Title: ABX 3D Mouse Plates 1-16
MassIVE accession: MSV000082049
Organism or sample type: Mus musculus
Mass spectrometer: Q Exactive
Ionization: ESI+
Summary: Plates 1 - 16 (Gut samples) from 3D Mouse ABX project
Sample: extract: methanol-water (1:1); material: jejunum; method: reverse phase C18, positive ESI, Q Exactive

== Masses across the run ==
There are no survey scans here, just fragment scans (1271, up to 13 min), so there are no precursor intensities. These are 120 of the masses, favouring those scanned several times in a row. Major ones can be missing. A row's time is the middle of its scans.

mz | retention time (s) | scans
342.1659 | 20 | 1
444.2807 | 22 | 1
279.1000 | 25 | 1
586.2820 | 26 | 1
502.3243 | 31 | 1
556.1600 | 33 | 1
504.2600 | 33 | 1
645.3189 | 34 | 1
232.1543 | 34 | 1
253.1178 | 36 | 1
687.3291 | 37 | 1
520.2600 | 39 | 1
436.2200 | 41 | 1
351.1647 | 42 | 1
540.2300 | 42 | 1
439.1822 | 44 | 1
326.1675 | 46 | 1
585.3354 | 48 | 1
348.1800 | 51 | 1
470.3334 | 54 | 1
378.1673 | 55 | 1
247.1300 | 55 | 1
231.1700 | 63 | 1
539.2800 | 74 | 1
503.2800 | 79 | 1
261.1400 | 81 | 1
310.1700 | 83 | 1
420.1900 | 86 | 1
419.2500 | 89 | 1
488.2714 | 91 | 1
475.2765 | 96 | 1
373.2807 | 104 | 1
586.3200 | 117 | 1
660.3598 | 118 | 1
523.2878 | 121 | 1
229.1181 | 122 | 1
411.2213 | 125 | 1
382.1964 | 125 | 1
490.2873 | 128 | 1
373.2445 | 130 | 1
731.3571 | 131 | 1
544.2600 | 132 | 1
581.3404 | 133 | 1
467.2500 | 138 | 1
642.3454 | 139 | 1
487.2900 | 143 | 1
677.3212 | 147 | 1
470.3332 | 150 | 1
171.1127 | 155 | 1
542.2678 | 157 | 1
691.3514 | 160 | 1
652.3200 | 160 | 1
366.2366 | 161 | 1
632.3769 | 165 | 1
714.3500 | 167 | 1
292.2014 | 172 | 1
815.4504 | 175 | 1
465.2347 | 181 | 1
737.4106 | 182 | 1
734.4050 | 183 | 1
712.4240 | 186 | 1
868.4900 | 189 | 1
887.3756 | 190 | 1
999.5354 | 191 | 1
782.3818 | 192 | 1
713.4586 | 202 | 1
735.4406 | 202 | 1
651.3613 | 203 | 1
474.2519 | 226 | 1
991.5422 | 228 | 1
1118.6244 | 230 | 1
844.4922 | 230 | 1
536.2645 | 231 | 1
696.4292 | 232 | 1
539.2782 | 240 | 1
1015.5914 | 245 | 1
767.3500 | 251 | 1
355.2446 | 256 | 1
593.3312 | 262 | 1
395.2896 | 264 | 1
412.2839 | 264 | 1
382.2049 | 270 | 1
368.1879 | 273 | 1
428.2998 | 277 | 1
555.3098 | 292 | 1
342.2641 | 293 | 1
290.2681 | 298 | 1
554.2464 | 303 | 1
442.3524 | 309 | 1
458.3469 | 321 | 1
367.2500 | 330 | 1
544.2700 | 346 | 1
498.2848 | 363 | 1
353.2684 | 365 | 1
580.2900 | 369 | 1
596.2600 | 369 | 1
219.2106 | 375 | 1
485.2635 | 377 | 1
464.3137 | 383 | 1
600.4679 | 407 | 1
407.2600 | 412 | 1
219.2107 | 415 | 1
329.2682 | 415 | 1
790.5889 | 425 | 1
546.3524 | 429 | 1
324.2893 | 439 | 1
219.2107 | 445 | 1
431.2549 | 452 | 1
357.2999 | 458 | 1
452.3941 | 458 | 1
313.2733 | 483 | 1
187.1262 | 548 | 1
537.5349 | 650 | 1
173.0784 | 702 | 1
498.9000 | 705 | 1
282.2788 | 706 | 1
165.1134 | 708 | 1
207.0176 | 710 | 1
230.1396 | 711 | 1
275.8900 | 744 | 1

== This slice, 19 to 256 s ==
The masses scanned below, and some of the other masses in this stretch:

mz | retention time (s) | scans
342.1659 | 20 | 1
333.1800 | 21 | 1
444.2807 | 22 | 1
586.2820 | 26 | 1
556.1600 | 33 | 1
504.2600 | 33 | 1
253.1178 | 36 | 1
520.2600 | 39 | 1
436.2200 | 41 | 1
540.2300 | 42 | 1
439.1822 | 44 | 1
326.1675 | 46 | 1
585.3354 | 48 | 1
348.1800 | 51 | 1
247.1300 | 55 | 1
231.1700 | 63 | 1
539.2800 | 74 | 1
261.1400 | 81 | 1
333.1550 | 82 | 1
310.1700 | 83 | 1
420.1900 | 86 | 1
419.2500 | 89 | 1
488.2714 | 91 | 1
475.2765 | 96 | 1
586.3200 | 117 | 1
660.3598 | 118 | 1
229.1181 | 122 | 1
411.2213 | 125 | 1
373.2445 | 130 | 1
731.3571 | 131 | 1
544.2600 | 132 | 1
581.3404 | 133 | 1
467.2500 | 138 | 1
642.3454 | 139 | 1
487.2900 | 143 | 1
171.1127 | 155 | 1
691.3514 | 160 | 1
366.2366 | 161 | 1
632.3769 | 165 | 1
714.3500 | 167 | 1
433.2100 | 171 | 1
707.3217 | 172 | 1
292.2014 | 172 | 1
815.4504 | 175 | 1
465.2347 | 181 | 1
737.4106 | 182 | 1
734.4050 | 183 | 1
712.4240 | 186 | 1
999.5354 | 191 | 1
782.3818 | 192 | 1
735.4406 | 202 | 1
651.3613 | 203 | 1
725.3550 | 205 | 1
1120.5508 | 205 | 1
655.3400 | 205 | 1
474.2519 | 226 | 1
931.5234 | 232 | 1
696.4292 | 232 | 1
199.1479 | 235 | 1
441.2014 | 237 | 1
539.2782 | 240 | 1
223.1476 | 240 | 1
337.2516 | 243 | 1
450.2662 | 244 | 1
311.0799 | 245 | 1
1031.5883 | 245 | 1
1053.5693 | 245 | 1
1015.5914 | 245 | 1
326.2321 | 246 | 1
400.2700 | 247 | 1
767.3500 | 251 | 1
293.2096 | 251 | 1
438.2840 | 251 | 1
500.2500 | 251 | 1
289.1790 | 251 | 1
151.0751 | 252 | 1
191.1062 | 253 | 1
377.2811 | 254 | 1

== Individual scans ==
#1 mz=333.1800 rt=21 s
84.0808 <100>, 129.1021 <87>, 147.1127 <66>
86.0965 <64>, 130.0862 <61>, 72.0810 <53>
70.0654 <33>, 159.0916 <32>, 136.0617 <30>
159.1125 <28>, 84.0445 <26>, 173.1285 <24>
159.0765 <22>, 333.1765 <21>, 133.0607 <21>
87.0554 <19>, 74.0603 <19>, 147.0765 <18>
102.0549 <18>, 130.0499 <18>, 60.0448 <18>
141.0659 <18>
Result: Best formula C18H24N2O4 as [M+H]+; not identified further.

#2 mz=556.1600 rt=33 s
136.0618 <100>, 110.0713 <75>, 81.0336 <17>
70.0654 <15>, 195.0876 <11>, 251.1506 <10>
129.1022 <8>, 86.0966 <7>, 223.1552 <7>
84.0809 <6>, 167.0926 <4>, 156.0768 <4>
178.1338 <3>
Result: Fragments with one fitting formula: 136.0618 C5H6N5+, 110.0713 C5H8N3+, 86.0966 C5H12N+, 81.0336 C5H5O+, 70.0654 C4H8N+. Possible markers: 136.0618 (protonated adenine), 110.0713 (histidine immonium). No formula scored well. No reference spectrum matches.

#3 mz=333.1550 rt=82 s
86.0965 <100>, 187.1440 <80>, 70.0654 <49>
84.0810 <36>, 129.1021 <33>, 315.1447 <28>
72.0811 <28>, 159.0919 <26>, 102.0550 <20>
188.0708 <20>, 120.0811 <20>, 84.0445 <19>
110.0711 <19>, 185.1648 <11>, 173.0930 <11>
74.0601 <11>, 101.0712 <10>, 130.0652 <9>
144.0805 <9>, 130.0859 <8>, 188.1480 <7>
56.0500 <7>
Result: Assigned product ions: 86.0965 C5H12N+, 84.0810 C5H10N+, 70.0654 C4H8N+. C16H21N4O4+; most likely C16H20N4O4 as [M+H]+. No structure assigned.
Candidates for C16H20N4O4 [M+H]+, with the chance of each:
- Glutaminyl-tryptophan, NC(=O)CCC(N)C(=O)NC(Cc1c[nH]c2ccccc12)C(=O)O 0.43
- CC(NC(=O)CN)C(=O)NC(Cc1c[nH]c2ccccc12)C(=O)O 0.04
- none of these 0.53

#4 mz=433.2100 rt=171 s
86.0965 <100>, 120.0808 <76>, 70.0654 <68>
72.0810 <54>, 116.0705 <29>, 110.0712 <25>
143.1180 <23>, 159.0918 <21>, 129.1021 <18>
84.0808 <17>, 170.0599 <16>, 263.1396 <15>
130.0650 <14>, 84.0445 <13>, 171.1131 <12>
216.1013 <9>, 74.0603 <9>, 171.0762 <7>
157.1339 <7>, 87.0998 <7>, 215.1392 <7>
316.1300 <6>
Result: Peaks explained: 120.0808 C8H10N+, 86.0965 C5H12N+. Tentatively CC(C)C(N)C(=O)NC(CCC(=O)O)C(=O)NC(Cc1c[nH]c2ccccc12)C(=O)O or a related isomer (C21H28N4O6, [M+H]+). Class: Polypeptides.
Candidates for C21H28N4O6 [M+H]+, with the chance of each:
- CC(C)C(N)C(=O)NC(CCC(=O)O)C(=O)NC(Cc1c[nH]c2ccccc12)C(=O)O 0.33
- CC(C)C(NC(=O)C(N)CCC(=O)O)C(=O)NC(Cc1c[nH]c2ccccc12)C(=O)O 0.07
- none of these 0.60

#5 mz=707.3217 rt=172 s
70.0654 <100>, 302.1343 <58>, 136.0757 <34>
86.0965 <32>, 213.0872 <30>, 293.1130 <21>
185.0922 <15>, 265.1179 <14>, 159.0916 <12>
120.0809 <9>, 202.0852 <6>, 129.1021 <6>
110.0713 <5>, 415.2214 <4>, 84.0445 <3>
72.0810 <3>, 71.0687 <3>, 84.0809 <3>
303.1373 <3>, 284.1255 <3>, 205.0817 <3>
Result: Fragments with one fitting formula: 159.0916 C10H11N2+, 136.0757 C8H10NO+, 120.0809 C8H10N+, 86.0965 C5H12N+, 70.0654 C4H8N+. Possible markers: 136.0757 (tyrosine immonium), 86.0965 (leucine or isoleucine immonium), 70.0654 (proline immonium). No formula scored well. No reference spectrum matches.

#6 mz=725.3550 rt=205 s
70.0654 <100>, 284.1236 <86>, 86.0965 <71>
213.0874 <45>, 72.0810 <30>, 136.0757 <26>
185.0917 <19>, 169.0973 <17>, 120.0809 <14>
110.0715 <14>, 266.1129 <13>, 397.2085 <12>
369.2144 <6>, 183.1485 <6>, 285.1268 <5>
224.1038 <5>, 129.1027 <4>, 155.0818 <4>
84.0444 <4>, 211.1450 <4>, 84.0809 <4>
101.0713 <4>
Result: Fragments with one fitting formula: 169.0973 C8H13N2O2+, 136.0757 C8H10NO+, 86.0965 C5H12N+, 72.0810 C4H10N+, 70.0654 C4H8N+. Possible markers: 136.0757 (tyrosine immonium), 86.0965 (leucine or isoleucine immonium), 70.0654 (proline immonium). Candidate ion formulas, none certain: C29H53N6O15+ 0.09. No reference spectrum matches.

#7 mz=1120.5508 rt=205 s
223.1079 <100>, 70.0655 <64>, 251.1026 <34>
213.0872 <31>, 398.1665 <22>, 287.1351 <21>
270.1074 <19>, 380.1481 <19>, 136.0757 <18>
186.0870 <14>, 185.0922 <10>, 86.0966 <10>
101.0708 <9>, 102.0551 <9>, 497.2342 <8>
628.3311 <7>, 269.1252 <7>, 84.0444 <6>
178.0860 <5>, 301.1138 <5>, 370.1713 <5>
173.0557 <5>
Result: Fragments with one fitting formula: 136.0757 C8H10NO+, 102.0551 C4H8NO2+, 101.0708 C4H9N2O+, 86.0966 C5H12N+, 70.0655 C4H8N+. Possible markers: 136.0757 (tyrosine immonium), 70.0655 (proline immonium). No formula scored well. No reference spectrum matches.

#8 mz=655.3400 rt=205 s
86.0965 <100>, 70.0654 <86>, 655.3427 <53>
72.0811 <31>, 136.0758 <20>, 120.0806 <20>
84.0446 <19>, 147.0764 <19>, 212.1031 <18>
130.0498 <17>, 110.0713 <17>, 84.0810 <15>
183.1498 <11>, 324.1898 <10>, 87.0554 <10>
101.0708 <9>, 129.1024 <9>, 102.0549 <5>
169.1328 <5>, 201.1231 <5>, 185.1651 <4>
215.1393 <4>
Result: C31H48N6NaO8+; most likely C31H48N6O8 as [M+Na]+. No structure assigned. Another ion of the same compound would help confirm this.

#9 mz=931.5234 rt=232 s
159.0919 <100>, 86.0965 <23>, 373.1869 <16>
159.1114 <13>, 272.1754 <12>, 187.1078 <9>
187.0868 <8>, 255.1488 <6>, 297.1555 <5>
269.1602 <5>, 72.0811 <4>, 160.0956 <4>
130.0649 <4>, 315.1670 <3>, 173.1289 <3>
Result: Assigned ions: 272.1754 C16H22N3O+, 187.1078 C8H15N2O3+, 159.0919 C10H11N2+, 86.0965 C5H12N+. The ion is C44H71N10O12+.

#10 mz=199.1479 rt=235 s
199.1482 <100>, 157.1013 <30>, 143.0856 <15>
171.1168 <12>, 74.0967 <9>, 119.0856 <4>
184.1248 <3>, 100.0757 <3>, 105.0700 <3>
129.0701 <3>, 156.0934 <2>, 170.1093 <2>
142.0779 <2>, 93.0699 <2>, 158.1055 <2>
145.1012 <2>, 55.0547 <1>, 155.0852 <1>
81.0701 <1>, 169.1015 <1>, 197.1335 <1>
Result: Assigned ions: 171.1168 C13H15+, 157.1013 C12H13+, 143.0856 C11H11+, 129.0701 C10H9+, 119.0856 C9H11+, 105.0700 C8H9+. The ion is C15H19+.

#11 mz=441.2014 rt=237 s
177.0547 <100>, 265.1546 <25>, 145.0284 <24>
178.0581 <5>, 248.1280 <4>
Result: Neutral losses: C10H8O3 (a feruloyl unit) to 265.1546. Characteristic ions: 177.0547 feruloyl acylium. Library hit: Diferuloyl putrescine; C24H28N2O6; [M+H]+; COc1cc(C=CC(=O)NCCCCNC(=O)C=Cc2ccc(O)c(OC)c2)ccc1O. Compound class: Benzenoids / Phenols.

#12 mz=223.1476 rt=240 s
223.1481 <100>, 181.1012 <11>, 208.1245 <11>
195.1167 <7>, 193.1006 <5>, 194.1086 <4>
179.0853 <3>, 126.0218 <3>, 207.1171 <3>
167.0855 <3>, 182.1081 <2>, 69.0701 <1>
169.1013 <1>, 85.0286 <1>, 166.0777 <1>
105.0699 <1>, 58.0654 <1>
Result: Assigned ions: 195.1167 C15H15+, 181.1012 C14H13+. The ion is C17H19+.

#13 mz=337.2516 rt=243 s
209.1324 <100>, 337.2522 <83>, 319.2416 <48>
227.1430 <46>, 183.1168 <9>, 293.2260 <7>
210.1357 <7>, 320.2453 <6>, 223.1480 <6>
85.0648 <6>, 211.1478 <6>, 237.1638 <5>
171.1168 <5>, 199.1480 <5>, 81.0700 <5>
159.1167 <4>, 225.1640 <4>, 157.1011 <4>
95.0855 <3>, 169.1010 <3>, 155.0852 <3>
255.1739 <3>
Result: Tentative composition C24H33O+.

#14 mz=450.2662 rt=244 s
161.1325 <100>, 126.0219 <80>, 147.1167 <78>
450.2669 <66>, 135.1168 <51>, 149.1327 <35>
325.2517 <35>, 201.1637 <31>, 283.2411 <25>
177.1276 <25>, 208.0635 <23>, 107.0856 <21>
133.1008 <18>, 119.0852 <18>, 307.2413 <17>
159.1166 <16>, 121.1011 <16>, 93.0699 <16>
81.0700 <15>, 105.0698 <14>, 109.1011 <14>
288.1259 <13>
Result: Assigned ions: 161.1325 C12H17+, 126.0219 C2H8NO3S+. The ion is C25H40NO4S+.

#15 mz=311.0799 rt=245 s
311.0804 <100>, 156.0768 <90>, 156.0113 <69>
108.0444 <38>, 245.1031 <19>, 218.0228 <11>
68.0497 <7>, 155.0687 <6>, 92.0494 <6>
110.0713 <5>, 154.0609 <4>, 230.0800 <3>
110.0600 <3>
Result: Fragment formulas: 156.0768 C6H10N3O2+, 156.0113 C6H6NO2S+, 108.0444 C6H6NO+. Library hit: Sulfadimethoxine; C12H14N4O4S; [M+H]+; COc1cc(NS(=O)(=O)c2ccc(N)cc2)nc(OC)n1. The spectrum does not separate it from Sulfadoxine (COc1ncnc(NS(=O)(=O)c2ccc(N)cc2)c1OC). Compound class: Benzenoids / Benzene and substituted derivatives.

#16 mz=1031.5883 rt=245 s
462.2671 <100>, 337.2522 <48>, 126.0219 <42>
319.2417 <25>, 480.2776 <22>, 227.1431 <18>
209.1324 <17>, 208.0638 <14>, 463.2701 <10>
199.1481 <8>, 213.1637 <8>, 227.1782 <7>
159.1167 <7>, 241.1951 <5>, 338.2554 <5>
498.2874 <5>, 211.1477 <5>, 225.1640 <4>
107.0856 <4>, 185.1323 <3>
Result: Assigned ions: 480.2776 C26H42NO5S+, 462.2671 C26H40NO4S+, 227.1431 C16H19O+, 126.0219 C2H8NO3S+. The ion is C52H91N2O14S2+. Class: Steroids and steroid derivatives.

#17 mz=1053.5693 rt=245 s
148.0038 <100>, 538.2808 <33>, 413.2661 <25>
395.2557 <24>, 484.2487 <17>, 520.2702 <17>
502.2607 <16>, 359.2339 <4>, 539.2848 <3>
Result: The ion is C52H90N2NaO14S2+. Class: Steroids and steroid derivatives.

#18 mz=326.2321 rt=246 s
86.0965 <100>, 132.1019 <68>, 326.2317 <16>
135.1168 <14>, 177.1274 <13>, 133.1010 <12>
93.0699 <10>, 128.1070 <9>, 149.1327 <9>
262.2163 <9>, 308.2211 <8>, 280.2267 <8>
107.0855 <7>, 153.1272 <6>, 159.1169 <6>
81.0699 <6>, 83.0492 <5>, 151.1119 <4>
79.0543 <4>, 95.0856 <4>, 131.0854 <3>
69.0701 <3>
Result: Assigned product ions: 135.1168 C10H15+, 132.1019 C6H14NO2+, 86.0965 C5H12N+. C18H32NO4+; most likely C18H31NO4 as [M+H]+. No structure assigned. Class: Carboxylic acids and derivatives.
Candidates for C18H31NO4 [M+H]+, with the chance of each:
- N-<9,10-dihydrojasmonoyl>-(S)-isoleucine, CCCCCC1C(=O)CCC1CC(=O)NC(C(=O)O)C(C)CC 0.21
- none of these 0.79

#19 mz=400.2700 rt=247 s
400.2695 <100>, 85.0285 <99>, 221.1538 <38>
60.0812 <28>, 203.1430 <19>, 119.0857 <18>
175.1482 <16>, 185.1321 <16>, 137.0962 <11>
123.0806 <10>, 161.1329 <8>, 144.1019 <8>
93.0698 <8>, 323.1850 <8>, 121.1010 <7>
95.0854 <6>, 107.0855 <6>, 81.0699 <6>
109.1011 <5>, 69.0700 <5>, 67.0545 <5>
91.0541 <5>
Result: Peaks explained: 221.1538 C14H21O2+, 203.1430 C14H19O+, 175.1482 C13H19+, 119.0857 C9H11+, 85.0285 C4H5O2+, 60.0812 C3H10N+. [M+H]+ of CAR 14:2;O2, C21H37NO6 (rule-based lipid annotation). The places of the oxygens and of any double bond are not determined.

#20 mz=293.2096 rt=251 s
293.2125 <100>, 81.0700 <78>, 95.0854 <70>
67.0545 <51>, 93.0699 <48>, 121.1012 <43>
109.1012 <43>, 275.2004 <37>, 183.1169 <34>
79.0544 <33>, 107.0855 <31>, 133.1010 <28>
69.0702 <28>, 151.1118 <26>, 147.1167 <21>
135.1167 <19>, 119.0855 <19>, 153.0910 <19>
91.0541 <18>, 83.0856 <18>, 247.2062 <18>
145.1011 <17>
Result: Fragment formulas: 95.0854 C7H11+, 81.0700 C6H9+, 67.0545 C5H7+. The ion is C18H29O3+. Class: Fatty Acyls.

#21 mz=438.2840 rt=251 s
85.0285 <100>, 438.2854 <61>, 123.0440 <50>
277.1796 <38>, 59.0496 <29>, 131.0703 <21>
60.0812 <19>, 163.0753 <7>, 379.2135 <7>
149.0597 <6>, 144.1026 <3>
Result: [M+H]+ of CAR 17:4;O2, C24H39NO6 (rule-based lipid annotation).

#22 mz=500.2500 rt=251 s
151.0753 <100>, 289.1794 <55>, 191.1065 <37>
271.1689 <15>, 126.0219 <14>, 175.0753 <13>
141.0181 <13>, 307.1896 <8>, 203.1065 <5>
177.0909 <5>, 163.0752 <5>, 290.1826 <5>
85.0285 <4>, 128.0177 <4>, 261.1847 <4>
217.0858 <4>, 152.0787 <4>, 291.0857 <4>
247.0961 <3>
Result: Assigned product ions: 289.1794 C18H25O3+, 271.1689 C18H23O2+, 191.1065 C12H15O2+, 175.0753 C11H11O2+, 151.0753 C9H11O2+, 141.0181 C6H5O4+. C24H38NO10+; most likely C24H34O10 as [M+NH4]+. No structure assigned.

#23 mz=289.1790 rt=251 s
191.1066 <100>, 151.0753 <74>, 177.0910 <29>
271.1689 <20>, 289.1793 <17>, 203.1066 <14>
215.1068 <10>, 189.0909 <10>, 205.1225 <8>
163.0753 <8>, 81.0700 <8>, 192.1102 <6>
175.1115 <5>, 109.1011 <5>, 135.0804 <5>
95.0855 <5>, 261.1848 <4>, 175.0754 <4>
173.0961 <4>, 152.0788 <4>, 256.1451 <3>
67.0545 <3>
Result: Assigned ions: 191.1066 C12H15O2+, 151.0753 C9H11O2+. The ion is C18H25O3+.

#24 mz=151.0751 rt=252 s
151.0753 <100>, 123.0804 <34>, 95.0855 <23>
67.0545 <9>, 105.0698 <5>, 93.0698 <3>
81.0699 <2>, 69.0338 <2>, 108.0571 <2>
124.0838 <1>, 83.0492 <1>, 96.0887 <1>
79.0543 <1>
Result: Fragment formulas: 123.0804 C8H11O+, 95.0855 C7H11+. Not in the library, but it fragments like 4-Methylcatechol (Cc1ccc(O)c(O)c1) offset by +26.0157 = +C2H2. That gives C9H10O2 ([M+H]+). Likely change: C2H2 more (two carbons and a double bond). The scaffold is a hypothesis.

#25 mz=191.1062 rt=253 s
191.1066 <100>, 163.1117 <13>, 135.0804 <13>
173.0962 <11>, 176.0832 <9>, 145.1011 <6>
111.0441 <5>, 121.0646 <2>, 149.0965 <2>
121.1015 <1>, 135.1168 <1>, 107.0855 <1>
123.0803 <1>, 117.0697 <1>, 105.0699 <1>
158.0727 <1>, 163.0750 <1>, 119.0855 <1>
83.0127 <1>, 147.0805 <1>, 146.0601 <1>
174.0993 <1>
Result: Assigned ions: 163.1117 C11H15O+, 135.0804 C9H11O+. The ion is C12H15O2+.

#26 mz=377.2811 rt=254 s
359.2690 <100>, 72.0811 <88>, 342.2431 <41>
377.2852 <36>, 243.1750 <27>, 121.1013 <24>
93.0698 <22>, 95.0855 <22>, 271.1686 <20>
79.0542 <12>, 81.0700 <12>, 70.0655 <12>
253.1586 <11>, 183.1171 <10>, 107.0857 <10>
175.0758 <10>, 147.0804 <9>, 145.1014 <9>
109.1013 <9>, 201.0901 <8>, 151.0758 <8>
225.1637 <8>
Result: Fragments: 359.2690 C22H35N2O2+, 72.0811 C4H10N+. C22H37N2O3+; most likely C22H36N2O3 as [M+H]+. No structure assigned.

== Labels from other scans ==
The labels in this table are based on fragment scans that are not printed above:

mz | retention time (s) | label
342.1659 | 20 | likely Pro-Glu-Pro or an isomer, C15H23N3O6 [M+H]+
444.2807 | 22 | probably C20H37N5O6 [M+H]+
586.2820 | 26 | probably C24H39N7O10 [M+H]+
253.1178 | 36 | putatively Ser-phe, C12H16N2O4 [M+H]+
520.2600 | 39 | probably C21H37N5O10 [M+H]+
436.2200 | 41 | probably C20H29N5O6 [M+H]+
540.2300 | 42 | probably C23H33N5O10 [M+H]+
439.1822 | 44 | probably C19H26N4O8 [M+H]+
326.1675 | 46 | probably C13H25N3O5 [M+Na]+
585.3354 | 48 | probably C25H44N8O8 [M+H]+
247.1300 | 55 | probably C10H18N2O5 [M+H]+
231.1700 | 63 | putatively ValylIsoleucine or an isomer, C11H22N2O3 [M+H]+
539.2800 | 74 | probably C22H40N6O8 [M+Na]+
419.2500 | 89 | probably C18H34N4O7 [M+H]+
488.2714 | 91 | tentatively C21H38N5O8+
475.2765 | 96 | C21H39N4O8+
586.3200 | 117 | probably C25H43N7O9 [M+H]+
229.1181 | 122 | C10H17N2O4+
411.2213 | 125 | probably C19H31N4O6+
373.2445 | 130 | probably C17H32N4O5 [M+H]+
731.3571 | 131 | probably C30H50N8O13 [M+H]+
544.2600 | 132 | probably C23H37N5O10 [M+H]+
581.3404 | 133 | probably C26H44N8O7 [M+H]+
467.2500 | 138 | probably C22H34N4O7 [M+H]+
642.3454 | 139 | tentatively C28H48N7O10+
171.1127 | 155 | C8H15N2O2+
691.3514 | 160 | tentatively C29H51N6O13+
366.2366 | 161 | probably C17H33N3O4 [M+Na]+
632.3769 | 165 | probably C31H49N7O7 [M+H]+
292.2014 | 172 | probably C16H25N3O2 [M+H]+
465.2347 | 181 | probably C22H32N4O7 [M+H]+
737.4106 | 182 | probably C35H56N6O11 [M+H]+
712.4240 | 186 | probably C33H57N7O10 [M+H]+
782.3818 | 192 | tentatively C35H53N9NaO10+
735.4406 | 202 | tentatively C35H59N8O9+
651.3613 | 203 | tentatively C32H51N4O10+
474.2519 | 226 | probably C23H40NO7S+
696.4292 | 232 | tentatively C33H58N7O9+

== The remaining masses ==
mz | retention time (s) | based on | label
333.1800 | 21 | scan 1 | probably C18H24N2O4 [M+H]+
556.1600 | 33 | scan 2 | no label
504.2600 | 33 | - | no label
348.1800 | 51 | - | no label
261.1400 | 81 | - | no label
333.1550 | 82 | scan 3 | probably C16H20N4O4 [M+H]+
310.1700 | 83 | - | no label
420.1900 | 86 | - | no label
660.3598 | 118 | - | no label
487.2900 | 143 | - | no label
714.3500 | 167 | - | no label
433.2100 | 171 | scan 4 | tentatively CC(C)C(N)C(=O)NC(CCC(=O)O)C(=O)NC(Cc1c[nH]c2ccccc12)C(=O)O or an isomer, C21H28N4O6 [M+H]+
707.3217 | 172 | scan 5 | no label
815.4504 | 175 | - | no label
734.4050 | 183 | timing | probably [M+Na]+ of the molecule that gives 712.4240 (C33H57N7O10)
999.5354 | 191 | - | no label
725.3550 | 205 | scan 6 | no label
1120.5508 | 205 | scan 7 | no label
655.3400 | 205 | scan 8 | probably C31H48N6O8 [M+Na]+
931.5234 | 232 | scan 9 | C44H71N10O12+
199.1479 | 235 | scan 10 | C15H19+
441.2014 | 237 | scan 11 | putatively Diferuloyl putrescine, C24H28N2O6 [M+H]+
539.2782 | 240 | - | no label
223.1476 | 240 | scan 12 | C17H19+
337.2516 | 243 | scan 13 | tentatively C24H33O+
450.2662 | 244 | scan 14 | C25H40NO4S+
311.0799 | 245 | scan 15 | putatively Sulfadimethoxine or an isomer, C12H14N4O4S [M+H]+, often an added standard
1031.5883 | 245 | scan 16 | C52H91N2O14S2+
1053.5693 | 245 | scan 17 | C52H90N2NaO14S2+
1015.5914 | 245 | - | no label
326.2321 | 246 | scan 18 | probably C18H31NO4 [M+H]+
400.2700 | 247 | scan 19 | CAR 14:2;O2, C21H37NO6 [M+H]+
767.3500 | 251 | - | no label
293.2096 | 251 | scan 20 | C18H29O3+
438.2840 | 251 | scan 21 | CAR 17:4;O2, C24H39NO6 [M+H]+
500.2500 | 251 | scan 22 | probably C24H34O10 [M+NH4]+
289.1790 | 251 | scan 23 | C18H25O3+
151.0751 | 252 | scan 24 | probably C9H10O2 [M+H]+
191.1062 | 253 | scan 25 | C12H15O2+
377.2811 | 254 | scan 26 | probably C22H36N2O3 [M+H]+

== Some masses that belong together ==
- At 186 s, 2 masses probably come from one molecule, C33H57N7O10: 712.4240 [M+H]+ and 734.4050 [M+Na]+.